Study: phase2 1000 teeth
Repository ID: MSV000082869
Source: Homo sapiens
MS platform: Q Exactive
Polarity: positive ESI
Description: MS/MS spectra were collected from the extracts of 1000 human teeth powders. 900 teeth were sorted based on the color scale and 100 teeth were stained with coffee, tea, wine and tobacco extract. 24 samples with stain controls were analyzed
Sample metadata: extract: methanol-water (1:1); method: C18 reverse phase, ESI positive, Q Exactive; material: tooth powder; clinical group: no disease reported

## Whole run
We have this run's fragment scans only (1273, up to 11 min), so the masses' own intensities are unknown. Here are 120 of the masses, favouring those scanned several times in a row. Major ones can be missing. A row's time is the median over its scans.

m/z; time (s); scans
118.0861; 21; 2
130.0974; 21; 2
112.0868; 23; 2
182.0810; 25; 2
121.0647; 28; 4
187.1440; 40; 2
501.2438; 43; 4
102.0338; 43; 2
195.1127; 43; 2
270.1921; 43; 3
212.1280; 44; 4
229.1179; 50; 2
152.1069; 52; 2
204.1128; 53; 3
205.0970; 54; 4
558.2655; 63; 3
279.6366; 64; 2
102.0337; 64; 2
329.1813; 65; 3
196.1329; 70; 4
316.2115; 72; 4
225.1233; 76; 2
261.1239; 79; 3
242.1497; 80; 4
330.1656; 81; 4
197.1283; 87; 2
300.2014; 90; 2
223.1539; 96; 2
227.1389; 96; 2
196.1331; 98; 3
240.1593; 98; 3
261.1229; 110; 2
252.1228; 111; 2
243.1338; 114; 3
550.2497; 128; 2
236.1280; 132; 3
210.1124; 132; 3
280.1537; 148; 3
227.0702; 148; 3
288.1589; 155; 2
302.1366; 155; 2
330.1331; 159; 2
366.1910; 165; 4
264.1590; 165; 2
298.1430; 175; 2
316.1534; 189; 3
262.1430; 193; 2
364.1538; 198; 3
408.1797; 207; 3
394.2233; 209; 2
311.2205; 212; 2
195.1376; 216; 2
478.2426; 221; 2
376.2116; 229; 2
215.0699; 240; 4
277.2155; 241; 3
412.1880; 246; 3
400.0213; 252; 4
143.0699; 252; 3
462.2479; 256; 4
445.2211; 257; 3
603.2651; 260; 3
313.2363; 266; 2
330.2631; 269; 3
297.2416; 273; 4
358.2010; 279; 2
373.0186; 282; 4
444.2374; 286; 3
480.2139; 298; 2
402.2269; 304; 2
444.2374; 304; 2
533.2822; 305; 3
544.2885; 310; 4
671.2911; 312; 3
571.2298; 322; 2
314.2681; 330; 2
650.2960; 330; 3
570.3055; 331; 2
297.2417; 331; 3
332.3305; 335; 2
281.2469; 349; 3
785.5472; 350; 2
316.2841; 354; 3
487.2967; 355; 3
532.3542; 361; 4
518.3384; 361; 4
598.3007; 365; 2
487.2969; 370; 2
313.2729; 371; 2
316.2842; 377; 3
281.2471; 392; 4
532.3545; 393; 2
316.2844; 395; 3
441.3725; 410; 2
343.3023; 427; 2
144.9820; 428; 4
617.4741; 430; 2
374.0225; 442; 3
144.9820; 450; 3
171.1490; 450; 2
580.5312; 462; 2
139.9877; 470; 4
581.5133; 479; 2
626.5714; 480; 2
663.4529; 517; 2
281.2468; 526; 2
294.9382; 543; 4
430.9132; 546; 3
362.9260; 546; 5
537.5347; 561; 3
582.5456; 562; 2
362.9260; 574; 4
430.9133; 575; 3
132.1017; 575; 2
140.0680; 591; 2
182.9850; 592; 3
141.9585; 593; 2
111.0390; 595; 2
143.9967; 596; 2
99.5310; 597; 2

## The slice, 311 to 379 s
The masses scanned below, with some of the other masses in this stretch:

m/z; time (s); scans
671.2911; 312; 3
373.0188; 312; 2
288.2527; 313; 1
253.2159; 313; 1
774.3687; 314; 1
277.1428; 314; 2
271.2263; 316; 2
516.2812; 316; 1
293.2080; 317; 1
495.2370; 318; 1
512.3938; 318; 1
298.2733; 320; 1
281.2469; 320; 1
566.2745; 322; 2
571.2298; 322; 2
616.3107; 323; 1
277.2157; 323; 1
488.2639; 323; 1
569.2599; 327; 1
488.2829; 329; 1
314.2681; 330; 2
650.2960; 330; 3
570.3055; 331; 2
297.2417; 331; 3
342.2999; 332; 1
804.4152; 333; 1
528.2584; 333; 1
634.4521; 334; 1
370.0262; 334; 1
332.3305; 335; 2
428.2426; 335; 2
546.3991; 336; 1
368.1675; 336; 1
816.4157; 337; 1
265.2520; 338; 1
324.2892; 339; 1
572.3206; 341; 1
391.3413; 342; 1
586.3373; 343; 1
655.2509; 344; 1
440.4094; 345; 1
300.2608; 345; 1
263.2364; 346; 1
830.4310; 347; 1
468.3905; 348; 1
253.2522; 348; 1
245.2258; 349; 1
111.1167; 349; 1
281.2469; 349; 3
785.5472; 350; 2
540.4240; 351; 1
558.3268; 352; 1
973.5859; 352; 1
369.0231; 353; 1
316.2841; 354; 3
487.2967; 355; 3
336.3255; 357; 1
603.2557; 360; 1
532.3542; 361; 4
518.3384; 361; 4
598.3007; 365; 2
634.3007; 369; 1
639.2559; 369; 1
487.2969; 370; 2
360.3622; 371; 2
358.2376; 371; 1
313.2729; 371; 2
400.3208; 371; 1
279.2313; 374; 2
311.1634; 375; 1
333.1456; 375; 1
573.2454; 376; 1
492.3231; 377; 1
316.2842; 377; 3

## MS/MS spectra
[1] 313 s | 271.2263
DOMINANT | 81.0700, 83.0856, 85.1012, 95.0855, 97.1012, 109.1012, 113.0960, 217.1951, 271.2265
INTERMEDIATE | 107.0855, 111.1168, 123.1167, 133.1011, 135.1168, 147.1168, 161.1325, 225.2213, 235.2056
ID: Ion formula C16H31O3+; adduct and structure open. (p = 1.00).
Peak assignments:
  271.2265 precursor
  235.2056 C16H27O+ (2 H2O lost)
  225.2213 C15H29O+ (CH2O2 lost)
  217.1951 C16H25+ (3 H2O lost)
  147.1168 C11H15+
  135.1168 C10H15+
  133.1011 C10H13+
  123.1167 C9H15+
  113.0960 C7H13O+
  111.1168 C8H15+
  109.1012 C8H13+
  107.0855 C8H11+
  97.1012 C7H13+
  95.0855 C7H11+
  85.1012 C6H13+
  83.0856 C6H11+
  81.0700 C6H9+

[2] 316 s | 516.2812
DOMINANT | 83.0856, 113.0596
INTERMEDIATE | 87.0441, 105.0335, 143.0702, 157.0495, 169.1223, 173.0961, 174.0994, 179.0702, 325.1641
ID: Low-mass fragments fit 169.1223 C10H17O2+, 143.0702 C7H11O3+, 113.0596 C6H9O2+, 87.0441 C4H7O2+, 83.0856 C6H11+. Formula: undetermined. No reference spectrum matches.

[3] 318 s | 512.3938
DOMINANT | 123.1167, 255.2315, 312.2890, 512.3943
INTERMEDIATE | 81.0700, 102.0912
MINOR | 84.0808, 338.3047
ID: Best ion formula, uncertain: C29H54NO6+. (p = 0.77).
Peak assignments:
  512.3943 precursor
  338.3047 C21H40NO2+
  312.2890 C19H38NO2+
  255.2315 C16H31O2+
  123.1167 C9H15+
  102.0912 C5H12NO+
  84.0808 C5H10N+
  81.0700 C6H9+

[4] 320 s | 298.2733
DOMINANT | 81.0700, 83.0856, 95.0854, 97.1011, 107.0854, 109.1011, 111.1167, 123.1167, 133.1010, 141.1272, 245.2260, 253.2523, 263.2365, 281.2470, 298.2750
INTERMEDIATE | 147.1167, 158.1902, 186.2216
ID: Ion formula C18H36NO2+; adduct and structure open. (p = 1.00).
Peak assignments:
  298.2750 precursor
  281.2470 C18H33O2+ (NH3 lost)
  263.2365 C18H31O+ (H2O + NH3 lost)
  253.2523 C17H33O+ (CH3NO lost)
  245.2260 C18H29+ (2 H2O + NH3 lost)
  186.2216 C12H28N+
  158.1902 C10H24N+
  147.1167 C11H15+
  141.1272 C9H17O+
  133.1010 C10H13+
  123.1167 C9H15+
  111.1167 C8H15+
  109.1011 C8H13+
  107.0854 C8H11+
  97.1011 C7H13+
  95.0854 C7H11+
  83.0856 C6H11+
  81.0700 C6H9+

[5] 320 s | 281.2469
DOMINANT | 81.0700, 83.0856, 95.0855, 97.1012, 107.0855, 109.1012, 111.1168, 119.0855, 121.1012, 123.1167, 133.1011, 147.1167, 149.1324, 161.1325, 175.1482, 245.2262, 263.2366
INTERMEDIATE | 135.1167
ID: Ion formula C18H33O2+; adduct and structure open. (p = 1.00). Class: Fatty Acyls.
Peak assignments:
  263.2366 C18H31O+ (H2O lost)
  245.2262 C18H29+ (2 H2O lost)
  149.1324 C11H17+
  147.1167 C11H15+
  135.1167 C10H15+
  133.1011 C10H13+
  123.1167 C9H15+
  121.1012 C9H13+
  119.0855 C9H11+
  111.1168 C8H15+
  109.1012 C8H13+
  107.0855 C8H11+
  97.1012 C7H13+
  95.0855 C7H11+
  83.0856 C6H11+
  81.0700 C6H9+

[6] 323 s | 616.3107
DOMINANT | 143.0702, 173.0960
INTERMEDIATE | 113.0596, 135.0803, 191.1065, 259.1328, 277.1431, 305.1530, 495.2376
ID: C33H46NO10+; most likely C33H42O10 as [M+NH4]+. No structure assigned. (p = 0.95).
Peak assignments:
  495.2376 C29H35O7+
  305.1530 C21H21O2+
  277.1431 C16H21O4+
  259.1328 C16H19O3+
  191.1065 C12H15O2+
  173.0960 C12H13O+
  143.0702 C7H11O3+
  135.0803 C9H11O+
  113.0596 C6H9O2+

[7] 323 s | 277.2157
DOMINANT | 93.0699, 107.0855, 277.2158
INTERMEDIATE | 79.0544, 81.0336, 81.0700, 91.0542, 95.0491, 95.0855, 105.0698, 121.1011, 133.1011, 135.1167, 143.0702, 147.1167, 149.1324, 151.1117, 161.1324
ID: Ion formula C18H29O2+; adduct and structure open. (p = 1.00).
Peak assignments:
  277.2158 precursor
  161.1324 C12H17+
  151.1117 C10H15O+
  149.1324 C11H17+
  147.1167 C11H15+
  135.1167 C10H15+
  133.1011 C10H13+
  121.1011 C9H13+
  107.0855 C8H11+
  105.0698 C8H9+
  95.0855 C7H11+
  95.0491 C6H7O+
  93.0699 C7H9+
  91.0542 C7H7+
  81.0700 C6H9+
  81.0336 C5H5O+
  79.0544 C6H7+

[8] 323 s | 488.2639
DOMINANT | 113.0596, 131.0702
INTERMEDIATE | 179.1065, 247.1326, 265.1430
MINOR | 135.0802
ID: C27H38NO7+; most likely C27H34O7 as [M+NH4]+. No structure assigned. (p = 0.98).
Peak assignments:
  265.1430 C15H21O4+
  247.1326 C15H19O3+
  179.1065 C11H15O2+
  135.0802 C9H11O+
  131.0702 C6H11O3+
  113.0596 C6H9O2+

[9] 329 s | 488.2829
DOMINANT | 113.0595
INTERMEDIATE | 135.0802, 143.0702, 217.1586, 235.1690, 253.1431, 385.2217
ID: Low-mass fragments fit 143.0702 C7H11O3+, 113.0595 C6H9O2+. Candidate ion formulas, none certain: C24H42NO9+, score 0.19. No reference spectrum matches.

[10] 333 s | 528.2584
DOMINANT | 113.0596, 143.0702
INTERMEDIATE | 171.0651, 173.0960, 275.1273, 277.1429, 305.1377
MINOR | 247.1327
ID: C29H38NO8+; most likely C29H34O8 as [M+NH4]+. No structure assigned. (p = 0.98).
Possible structures for C29H34O8 [M+NH4]+ (probability):
  C=C(C)C(=O)OCC(=O)COc1ccc(C(C)(C)c2ccc(OCC(O)COC(=O)C(=C)C)cc2)cc1 (in silico) 0.17
  other 0.83
Peak assignments:
  305.1377 C17H21O5+
  277.1429 C16H21O4+
  275.1273 C16H19O4+
  247.1327 C15H19O3+
  173.0960 C12H13O+
  171.0651 C8H11O4+
  143.0702 C7H11O3+
  113.0596 C6H9O2+

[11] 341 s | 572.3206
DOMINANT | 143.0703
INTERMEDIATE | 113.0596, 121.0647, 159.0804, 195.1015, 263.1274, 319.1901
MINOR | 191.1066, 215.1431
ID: C32H46NO8+; most likely C32H42O8 as [M+NH4]+. No structure assigned. (p = 0.98).
Peak assignments:
  319.1901 C19H27O4+
  263.1274 C15H19O4+
  215.1431 C15H19O+
  195.1015 C11H15O3+
  191.1066 C12H15O2+
  159.0804 C11H11O+
  143.0703 C7H11O3+
  121.0647 C8H9O+
  113.0596 C6H9O2+

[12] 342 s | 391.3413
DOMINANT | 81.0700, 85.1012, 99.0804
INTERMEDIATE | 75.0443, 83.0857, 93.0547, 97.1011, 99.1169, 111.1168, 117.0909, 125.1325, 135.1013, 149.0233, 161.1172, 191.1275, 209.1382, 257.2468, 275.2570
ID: Best ion formula, uncertain: C22H47O5+. (p = 0.79).
Possible structures for C22H46O5 [M+H]+ (probability):
  CCCCCCCCC(O)(CO)COCC(O)(CO)CCCCCCCC 0.15
  7-(triethoxymethyl)pentadecane-1,2-diol, CCCCCCCCC(CCCCC(O)CO)C(OCC)(OCC)OCC 0.15
  CCCCCCC(C)C(O)(CO)COCC(O)(CO)C(C)CCCCCC 0.09
  CCCCC(CC)C(CC(O)CO)OC(CC(O)CO)C(CC)CCCC 0.05
  CCCCCCCC(C)(OC(C)(CCCCCCC)C(O)CO)C(O)CO 0.04
  other 0.52
Peak assignments:
  275.2570 C16H35O3+
  257.2468 C16H33O2+
  209.1382 C9H21O5+
  191.1275 C9H19O4+
  161.1172 C8H17O3+
  135.1013 C6H15O3+
  125.1325 C9H17+
  117.0909 C6H13O2+
  111.1168 C8H15+
  99.1169 C7H15+
  99.0804 C6H11O+
  97.1011 C7H13+
  93.0547 C3H9O3+
  85.1012 C6H13+
  83.0857 C6H11+
  81.0700 C6H9+
  75.0443 C3H7O2+

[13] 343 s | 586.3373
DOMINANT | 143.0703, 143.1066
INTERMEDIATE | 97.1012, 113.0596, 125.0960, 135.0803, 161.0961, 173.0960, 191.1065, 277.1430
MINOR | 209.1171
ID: C33H48NO8+; most likely C33H44O8 as [M+NH4]+. No structure assigned. (p = 0.98).
Peak assignments:
  277.1430 C16H21O4+
  209.1171 C12H17O3+
  191.1065 C12H15O2+
  173.0960 C12H13O+
  161.0961 C11H13O+
  143.1066 C8H15O2+
  143.0703 C7H11O3+
  135.0803 C9H11O+
  125.0960 C8H13O+
  113.0596 C6H9O2+
  97.1012 C7H13+

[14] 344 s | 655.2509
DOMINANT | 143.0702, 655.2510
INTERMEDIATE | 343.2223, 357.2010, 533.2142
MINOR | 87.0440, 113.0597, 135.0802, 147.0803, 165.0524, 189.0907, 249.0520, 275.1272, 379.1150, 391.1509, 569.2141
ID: C36H40NaO10+; most likely C36H40O10 as [M+Na]+. No structure assigned. (p = 0.92).
Peak assignments:
  655.2510 precursor
  391.1509 C22H24NaO5+
  379.1150 C20H20NaO6+
  275.1272 C16H19O4+
  249.0520 C14H10NaO3+
  189.0907 C12H13O2+
  165.0524 C7H10NaO3+
  147.0803 C10H11O+
  143.0702 C7H11O3+
  135.0802 C9H11O+
  113.0597 C6H9O2+
  87.0440 C4H7O2+

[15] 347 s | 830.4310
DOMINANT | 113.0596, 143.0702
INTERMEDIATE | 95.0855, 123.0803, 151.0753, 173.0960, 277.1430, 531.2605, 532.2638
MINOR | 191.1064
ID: Low-mass fragments fit 143.0702 C7H11O3+, 123.0803 C8H11O+, 113.0596 C6H9O2+, 95.0855 C7H11+. Formula: undetermined. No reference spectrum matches.

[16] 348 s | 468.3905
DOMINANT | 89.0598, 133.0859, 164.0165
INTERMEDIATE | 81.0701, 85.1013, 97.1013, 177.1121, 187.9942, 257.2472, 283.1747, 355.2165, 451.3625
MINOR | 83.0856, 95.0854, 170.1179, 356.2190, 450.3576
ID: Tentatively Hexaethylene glycol monododecyl ether, CCCCCCCCCCCCOCCOCCOCCOCCOCCOCCO or a related isomer (C24H50O7, [M+NH4]+). (p = 0.54).
Peak assignments:
  451.3625 C24H51O7+ (NH3 lost)
  283.1747 C12H27O7+
  257.2472 C16H33O2+
  170.1179 C9H16NO2+
  97.1013 C7H13+
  95.0854 C7H11+
  85.1013 C6H13+
  83.0856 C6H11+
  81.0701 C6H9+

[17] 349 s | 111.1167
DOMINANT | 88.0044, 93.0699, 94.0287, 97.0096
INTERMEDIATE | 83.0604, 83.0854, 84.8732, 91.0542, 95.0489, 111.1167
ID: Best ion formula, uncertain: C8H15+. May be an in-source fragment.

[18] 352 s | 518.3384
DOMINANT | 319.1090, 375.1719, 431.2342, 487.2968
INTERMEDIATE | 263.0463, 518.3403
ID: Precursor loses CH5N to 487.2968. Candidate ion formulas, none certain: C30H49NO4P+, score 0.41. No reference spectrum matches.

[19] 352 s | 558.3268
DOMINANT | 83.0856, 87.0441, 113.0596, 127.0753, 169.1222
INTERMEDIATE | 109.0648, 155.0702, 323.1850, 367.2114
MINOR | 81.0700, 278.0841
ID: Best ion formula, uncertain: C28H48NO10+. (p = 0.51).
Peak assignments:
  367.2114 C20H31O6+
  323.1850 C18H27O5+
  169.1222 C10H17O2+
  155.0702 C8H11O3+
  127.0753 C7H11O2+
  113.0596 C6H9O2+
  109.0648 C7H9O+
  87.0441 C4H7O2+
  83.0856 C6H11+
  81.0700 C6H9+

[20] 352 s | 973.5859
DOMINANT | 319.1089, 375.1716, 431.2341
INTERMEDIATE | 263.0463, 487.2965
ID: Best ion formula, uncertain: C58H87O8P2+. (p = 0.83).
Peak assignments:
  375.1716 C21H28O4P+
  319.1089 C17H20O4P+
  263.0463 C13H12O4P+

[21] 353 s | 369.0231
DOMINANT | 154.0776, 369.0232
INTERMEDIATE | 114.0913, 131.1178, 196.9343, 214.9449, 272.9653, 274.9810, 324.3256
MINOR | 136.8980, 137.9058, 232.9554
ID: Likely inorganic or metal-containing ion. This scan alone may not settle the call. (p = 0.78)

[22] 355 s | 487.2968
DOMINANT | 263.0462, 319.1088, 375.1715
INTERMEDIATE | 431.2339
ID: [M+H]+ of C29H43O4P; best candidate, uncertain: CC(C)(C)c1cc2c(c(C(C)(C)C)c1)OP(=O)(O)Oc1c(cc(C(C)(C)C)cc1C(C)(C)C)C2. (p = 0.54).
Possible structures for C29H43O4P [M+H]+ (probability):
  CC(C)(C)c1cc2c(c(C(C)(C)C)c1)OP(=O)(O)Oc1c(cc(C(C)(C)C)cc1C(C)(C)C)C2 0.54
  CC(C)(C)c1ccc2c(C(C)(C)C)c1Cc1c(C(C)(C)C)ccc(c1C(C)(C)C)OP(=O)(O)O2 0.04
  COP1(=O)Oc2c(cc(C(C)(C)C)cc2C(C)(C)C)-c2cc(C(C)(C)C)cc(C(C)(C)C)c2O1 0.04
  CC(C)(C)c1cc2c(c(C(C)(C)C)c1)Cc1c(cc(C(C)(C)C)cc1C(C)(C)C)OP(=O)(O)O2 0.04
  other 0.34
Peak assignments:
  431.2339 C25H36O4P+ (C4H8 lost)
  375.1715 C21H28O4P+
  319.1088 C17H20O4P+
  263.0462 C13H12O4P+

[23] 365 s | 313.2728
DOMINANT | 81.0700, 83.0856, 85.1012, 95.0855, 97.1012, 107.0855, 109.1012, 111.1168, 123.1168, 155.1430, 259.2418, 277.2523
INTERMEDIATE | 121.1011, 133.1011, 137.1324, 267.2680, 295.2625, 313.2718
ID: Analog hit: FA 18:1;O2 | [M+H-H2O]+ | delta +16.0313 | +CH4. That gives C19H37O3+. The formula is firmer than the structure.
Peak assignments:
  313.2718 precursor
  295.2625 C19H35O2+ (H2O lost)
  277.2523 C19H33O+ (2 H2O lost)
  155.1430 C10H19O+
  137.1324 C10H17+
  133.1011 C10H13+
  123.1168 C9H15+
  121.1011 C9H13+
  111.1168 C8H15+
  109.1012 C8H13+
  107.0855 C8H11+
  97.1012 C7H13+
  95.0855 C7H11+
  85.1012 C6H13+
  83.0856 C6H11+
  81.0700 C6H9+

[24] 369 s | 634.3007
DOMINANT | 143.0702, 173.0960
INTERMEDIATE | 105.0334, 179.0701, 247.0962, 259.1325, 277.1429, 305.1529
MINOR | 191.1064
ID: C36H44NO9+; most likely C36H40O9 as [M+NH4]+. No structure assigned. (p = 0.98).
Peak assignments:
  305.1529 C21H21O2+
  277.1429 C16H21O4+
  259.1325 C16H19O3+
  247.0962 C14H15O4+
  191.1064 C12H15O2+
  179.0701 C10H11O3+
  173.0960 C12H13O+
  143.0702 C7H11O3+
  105.0334 C7H5O+

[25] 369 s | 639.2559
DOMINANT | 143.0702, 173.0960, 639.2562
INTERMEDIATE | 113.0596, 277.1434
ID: Elutes with scan 24, and together they fit one molecule, C36H40O9, as [M+NH4]+ there and [M+Na]+ here. The ion is then C36H40NaO9+.
Peak assignments:
  639.2562 precursor
  277.1434 C16H21O4+
  173.0960 C12H13O+
  143.0702 C7H11O3+
  113.0596 C6H9O2+

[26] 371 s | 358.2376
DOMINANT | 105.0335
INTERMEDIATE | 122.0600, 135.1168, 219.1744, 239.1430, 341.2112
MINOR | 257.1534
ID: Ion formula C22H32NO3+; adduct and structure open. (p = 0.99).
Peak assignments:
  341.2112 C22H29O3+ (NH3 lost)
  257.1534 C17H21O2+
  239.1430 C17H19O+
  219.1744 C15H23O+
  135.1168 C10H15+
  105.0335 C7H5O+

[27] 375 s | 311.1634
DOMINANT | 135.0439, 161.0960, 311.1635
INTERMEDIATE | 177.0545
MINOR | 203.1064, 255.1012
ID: C20H22O3, seen as [M+H]+. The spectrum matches Avobenzone, COc1ccc(C(=O)CC(=O)c2ccc(C(C)(C)C)cc2)cc1 (MSI level 2).
Peak assignments:
  311.1635 precursor
  255.1012 C16H15O3+ (*c1ccc(C(=O)CC(=O)c2ccc(OC)cc2)cc1)
  203.1064 C13H15O2+ (*C(=O)CC(=O)c1ccc(C(C)(C)C)cc1)
  177.0545 C10H9O3+ (*C(=O)CC(=O)c1ccc(OC)cc1)
  161.0960 C11H13O+ (*C(=O)c1ccc(C(C)(C)C)cc1)
  135.0439 C8H7O2+ methylenedioxybenzyl or methoxybenzoyl

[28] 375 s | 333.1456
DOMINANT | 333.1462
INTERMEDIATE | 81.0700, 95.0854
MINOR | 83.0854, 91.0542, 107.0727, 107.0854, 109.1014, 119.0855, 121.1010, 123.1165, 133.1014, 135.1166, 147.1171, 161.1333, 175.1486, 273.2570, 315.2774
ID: Appears at about the same time as scan 27, and together they fit one molecule, C20H22O3, as [M+H]+ there and [M+Na]+ here. Avobenzone, COc1ccc(C(=O)CC(=O)c2ccc(C(C)(C)C)cc2)cc1; C20H22O3, [M+Na]+. No standard was run. Another ion of the same compound would help confirm this. (p = 0.91).
Peak assignments:
  333.1462 precursor
  175.1486 C13H19+
  161.1333 C12H17+
  147.1171 C11H15+
  135.1166 C10H15+ (*c1ccc(C(C)(C)C)cc1)
  133.1014 C10H13+ (*c1ccc(C(C)(C)C)cc1)
  123.1165 C9H15+
  121.1010 C9H13+
  119.0855 C9H11+
  109.1014 C8H13+
  107.0854 C8H11+
  95.0854 C7H11+
  91.0542 C7H7+
  83.0854 C6H11+
  81.0700 C6H9+

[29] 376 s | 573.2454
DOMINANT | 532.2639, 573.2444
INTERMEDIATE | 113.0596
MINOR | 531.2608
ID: Low-mass fragments fit 113.0596 C6H9O2+. Candidate ion formulas, none certain: C29H42KO9+, score 0.31. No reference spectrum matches.

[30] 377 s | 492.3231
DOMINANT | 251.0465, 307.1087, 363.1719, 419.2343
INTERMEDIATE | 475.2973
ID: [M+NH4]+ of C28H43O4P; best candidate, uncertain: bis(2,4-ditert-butylphenyl) hydrogen phosphate, CC(C)(C)c1ccc(OP(=O)(O)Oc2ccc(C(C)(C)C)cc2C(C)(C)C)c(C(C)(C)C)c1. (p = 0.63). Class: Organic phosphoric acids and derivatives.
Possible structures for C28H43O4P [M+NH4]+ (probability):
  bis(2,4-ditert-butylphenyl) hydrogen phosphate, CC(C)(C)c1ccc(OP(=O)(O)Oc2ccc(C(C)(C)C)cc2C(C)(C)C)c(C(C)(C)C)c1 0.63
  bis(2,6-ditert-butylphenyl) hydrogen phosphate, CC(C)(C)c1cccc(C(C)(C)C)c1OP(=O)(O)Oc1c(C(C)(C)C)cccc1C(C)(C)C 0.04
  bis(3,5-ditert-butylphenyl) hydrogen phosphate, CC(C)(C)c1cc(OP(=O)(O)Oc2cc(C(C)(C)C)cc(C(C)(C)C)c2)cc(C(C)(C)C)c1 0.03
  other 0.30
Peak assignments:
  475.2973 C28H44O4P+ (NH3 lost)
  419.2343 C24H36O4P+ (C4H11N lost)
  363.1719 C20H28O4P+
  307.1087 C16H20O4P+
  251.0465 C12H12O4P+

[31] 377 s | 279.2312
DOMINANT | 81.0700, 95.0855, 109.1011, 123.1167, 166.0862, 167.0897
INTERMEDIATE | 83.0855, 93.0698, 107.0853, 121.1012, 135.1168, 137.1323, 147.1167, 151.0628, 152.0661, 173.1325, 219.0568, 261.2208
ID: Likely the lipid FA 18:3 (C18H30O2, [M+H]+). (p = 0.81).
Peak assignments:
  261.2208 C18H29O+ (H2O lost)
  147.1167 C11H15+
  137.1323 C10H17+
  135.1168 C10H15+
  123.1167 C9H15+
  121.1012 C9H13+
  109.1011 C8H13+
  107.0853 C8H11+
  95.0855 C7H11+
  93.0698 C7H9+
  83.0855 C6H11+
  81.0700 C6H9+

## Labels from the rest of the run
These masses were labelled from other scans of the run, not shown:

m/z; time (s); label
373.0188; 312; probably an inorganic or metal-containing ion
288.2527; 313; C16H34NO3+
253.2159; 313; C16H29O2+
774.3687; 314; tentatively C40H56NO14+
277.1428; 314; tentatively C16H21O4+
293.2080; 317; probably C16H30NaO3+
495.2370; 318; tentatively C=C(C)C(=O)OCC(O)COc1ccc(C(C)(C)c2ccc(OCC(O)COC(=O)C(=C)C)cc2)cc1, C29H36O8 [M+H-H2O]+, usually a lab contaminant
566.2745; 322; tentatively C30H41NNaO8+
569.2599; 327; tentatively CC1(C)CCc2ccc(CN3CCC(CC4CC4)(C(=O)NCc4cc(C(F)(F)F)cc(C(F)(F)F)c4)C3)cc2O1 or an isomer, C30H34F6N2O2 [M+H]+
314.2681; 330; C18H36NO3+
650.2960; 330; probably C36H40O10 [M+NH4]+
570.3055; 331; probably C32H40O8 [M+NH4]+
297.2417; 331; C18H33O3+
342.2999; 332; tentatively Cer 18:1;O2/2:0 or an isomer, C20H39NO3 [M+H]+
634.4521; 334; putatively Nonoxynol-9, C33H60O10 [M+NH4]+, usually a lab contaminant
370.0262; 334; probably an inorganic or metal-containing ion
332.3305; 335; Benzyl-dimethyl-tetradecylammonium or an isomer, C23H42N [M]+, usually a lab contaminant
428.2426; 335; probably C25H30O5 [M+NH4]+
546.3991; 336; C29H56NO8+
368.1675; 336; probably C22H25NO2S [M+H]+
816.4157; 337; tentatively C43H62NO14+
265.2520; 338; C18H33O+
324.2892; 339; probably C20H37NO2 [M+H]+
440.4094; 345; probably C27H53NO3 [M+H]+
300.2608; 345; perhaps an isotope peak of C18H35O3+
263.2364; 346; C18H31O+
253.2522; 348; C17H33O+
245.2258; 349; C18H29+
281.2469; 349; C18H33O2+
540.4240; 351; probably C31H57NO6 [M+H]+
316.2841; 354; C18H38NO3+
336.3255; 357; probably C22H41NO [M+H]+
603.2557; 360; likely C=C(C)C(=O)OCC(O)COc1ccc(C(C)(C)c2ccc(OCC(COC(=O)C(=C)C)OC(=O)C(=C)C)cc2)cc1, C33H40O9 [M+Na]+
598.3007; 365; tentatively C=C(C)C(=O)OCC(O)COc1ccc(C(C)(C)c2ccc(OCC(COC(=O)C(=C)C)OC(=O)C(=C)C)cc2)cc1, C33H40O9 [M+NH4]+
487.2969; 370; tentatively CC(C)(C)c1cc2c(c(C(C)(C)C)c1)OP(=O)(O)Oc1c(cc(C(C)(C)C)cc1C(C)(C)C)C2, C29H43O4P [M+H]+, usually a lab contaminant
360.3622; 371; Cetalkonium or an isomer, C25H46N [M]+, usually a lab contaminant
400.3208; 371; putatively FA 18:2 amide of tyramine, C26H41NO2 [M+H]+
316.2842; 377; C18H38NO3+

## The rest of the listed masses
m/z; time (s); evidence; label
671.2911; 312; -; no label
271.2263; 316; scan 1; C16H31O3+
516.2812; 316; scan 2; no label
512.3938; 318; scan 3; tentatively C29H54NO6+
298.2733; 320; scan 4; C18H36NO2+
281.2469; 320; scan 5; C18H33O2+
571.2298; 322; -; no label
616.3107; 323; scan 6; probably C33H42O10 [M+NH4]+
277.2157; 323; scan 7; C18H29O2+
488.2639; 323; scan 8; probably C27H34O7 [M+NH4]+
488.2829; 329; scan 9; no label
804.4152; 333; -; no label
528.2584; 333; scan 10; probably C29H34O8 [M+NH4]+
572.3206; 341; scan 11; probably C32H42O8 [M+NH4]+
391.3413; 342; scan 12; tentatively C22H47O5+
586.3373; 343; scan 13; probably C33H44O8 [M+NH4]+
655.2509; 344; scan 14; probably C36H40O10 [M+Na]+
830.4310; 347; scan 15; no label
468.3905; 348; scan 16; tentatively Hexaethylene glycol monododecyl ether or an isomer, C24H50O7 [M+NH4]+, usually a lab contaminant
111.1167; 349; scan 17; tentatively C8H15+
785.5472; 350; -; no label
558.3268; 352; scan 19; tentatively C28H48NO10+
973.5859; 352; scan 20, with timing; probably [2M+H]+ of the molecule that gives 487.2967 (C29H43O4P), usually a lab contaminant
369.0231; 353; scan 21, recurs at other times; probably an inorganic or metal-containing ion (perhaps background, or a peak's tail)
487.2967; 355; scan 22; tentatively CC(C)(C)c1cc2c(c(C(C)(C)C)c1)OP(=O)(O)Oc1c(cc(C(C)(C)C)cc1C(C)(C)C)C2, C29H43O4P [M+H]+, usually a lab contaminant
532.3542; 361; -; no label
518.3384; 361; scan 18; no label
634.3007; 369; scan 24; probably C36H40O9 [M+NH4]+
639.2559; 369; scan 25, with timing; probably [M+Na]+ of the molecule that gives 634.3007 (C36H40O9)
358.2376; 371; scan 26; C22H32NO3+
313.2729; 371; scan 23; C19H37O3+
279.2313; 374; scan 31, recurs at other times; likely FA 18:3, C18H30O2 [M+H]+ (perhaps background, or a peak's tail)
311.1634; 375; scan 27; putatively Avobenzone, C20H22O3 [M+H]+
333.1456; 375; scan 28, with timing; probably [M+Na]+ of the molecule that gives 311.1634 (putatively Avobenzone)
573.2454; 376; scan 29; no label
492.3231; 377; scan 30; tentatively bis(2,4-ditert-butylphenyl) hydrogen phosphate, C28H43O4P [M+NH4]+, usually a lab contaminant

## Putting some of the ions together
- At 355 s, 2 masses probably come from one molecule, tentatively CC(C)(C)c1cc2c(c(C(C)(C)C)c1)OP(=O)(O)Oc1c(cc(C(C)(C)C)cc1C(C)(C)C)C2 (C29H43O4P), usually a lab contaminant: 487.2967 [M+H]+ and 973.5859 [2M+H]+.
- At 369 s, 2 masses probably come from one molecule, C36H40O9: 634.3007 [M+NH4]+ and 639.2559 [M+Na]+.
- At 375 s, 2 masses probably come from one molecule, putatively Avobenzone (C20H22O3): 311.1634 [M+H]+ and 333.1456 [M+Na]+.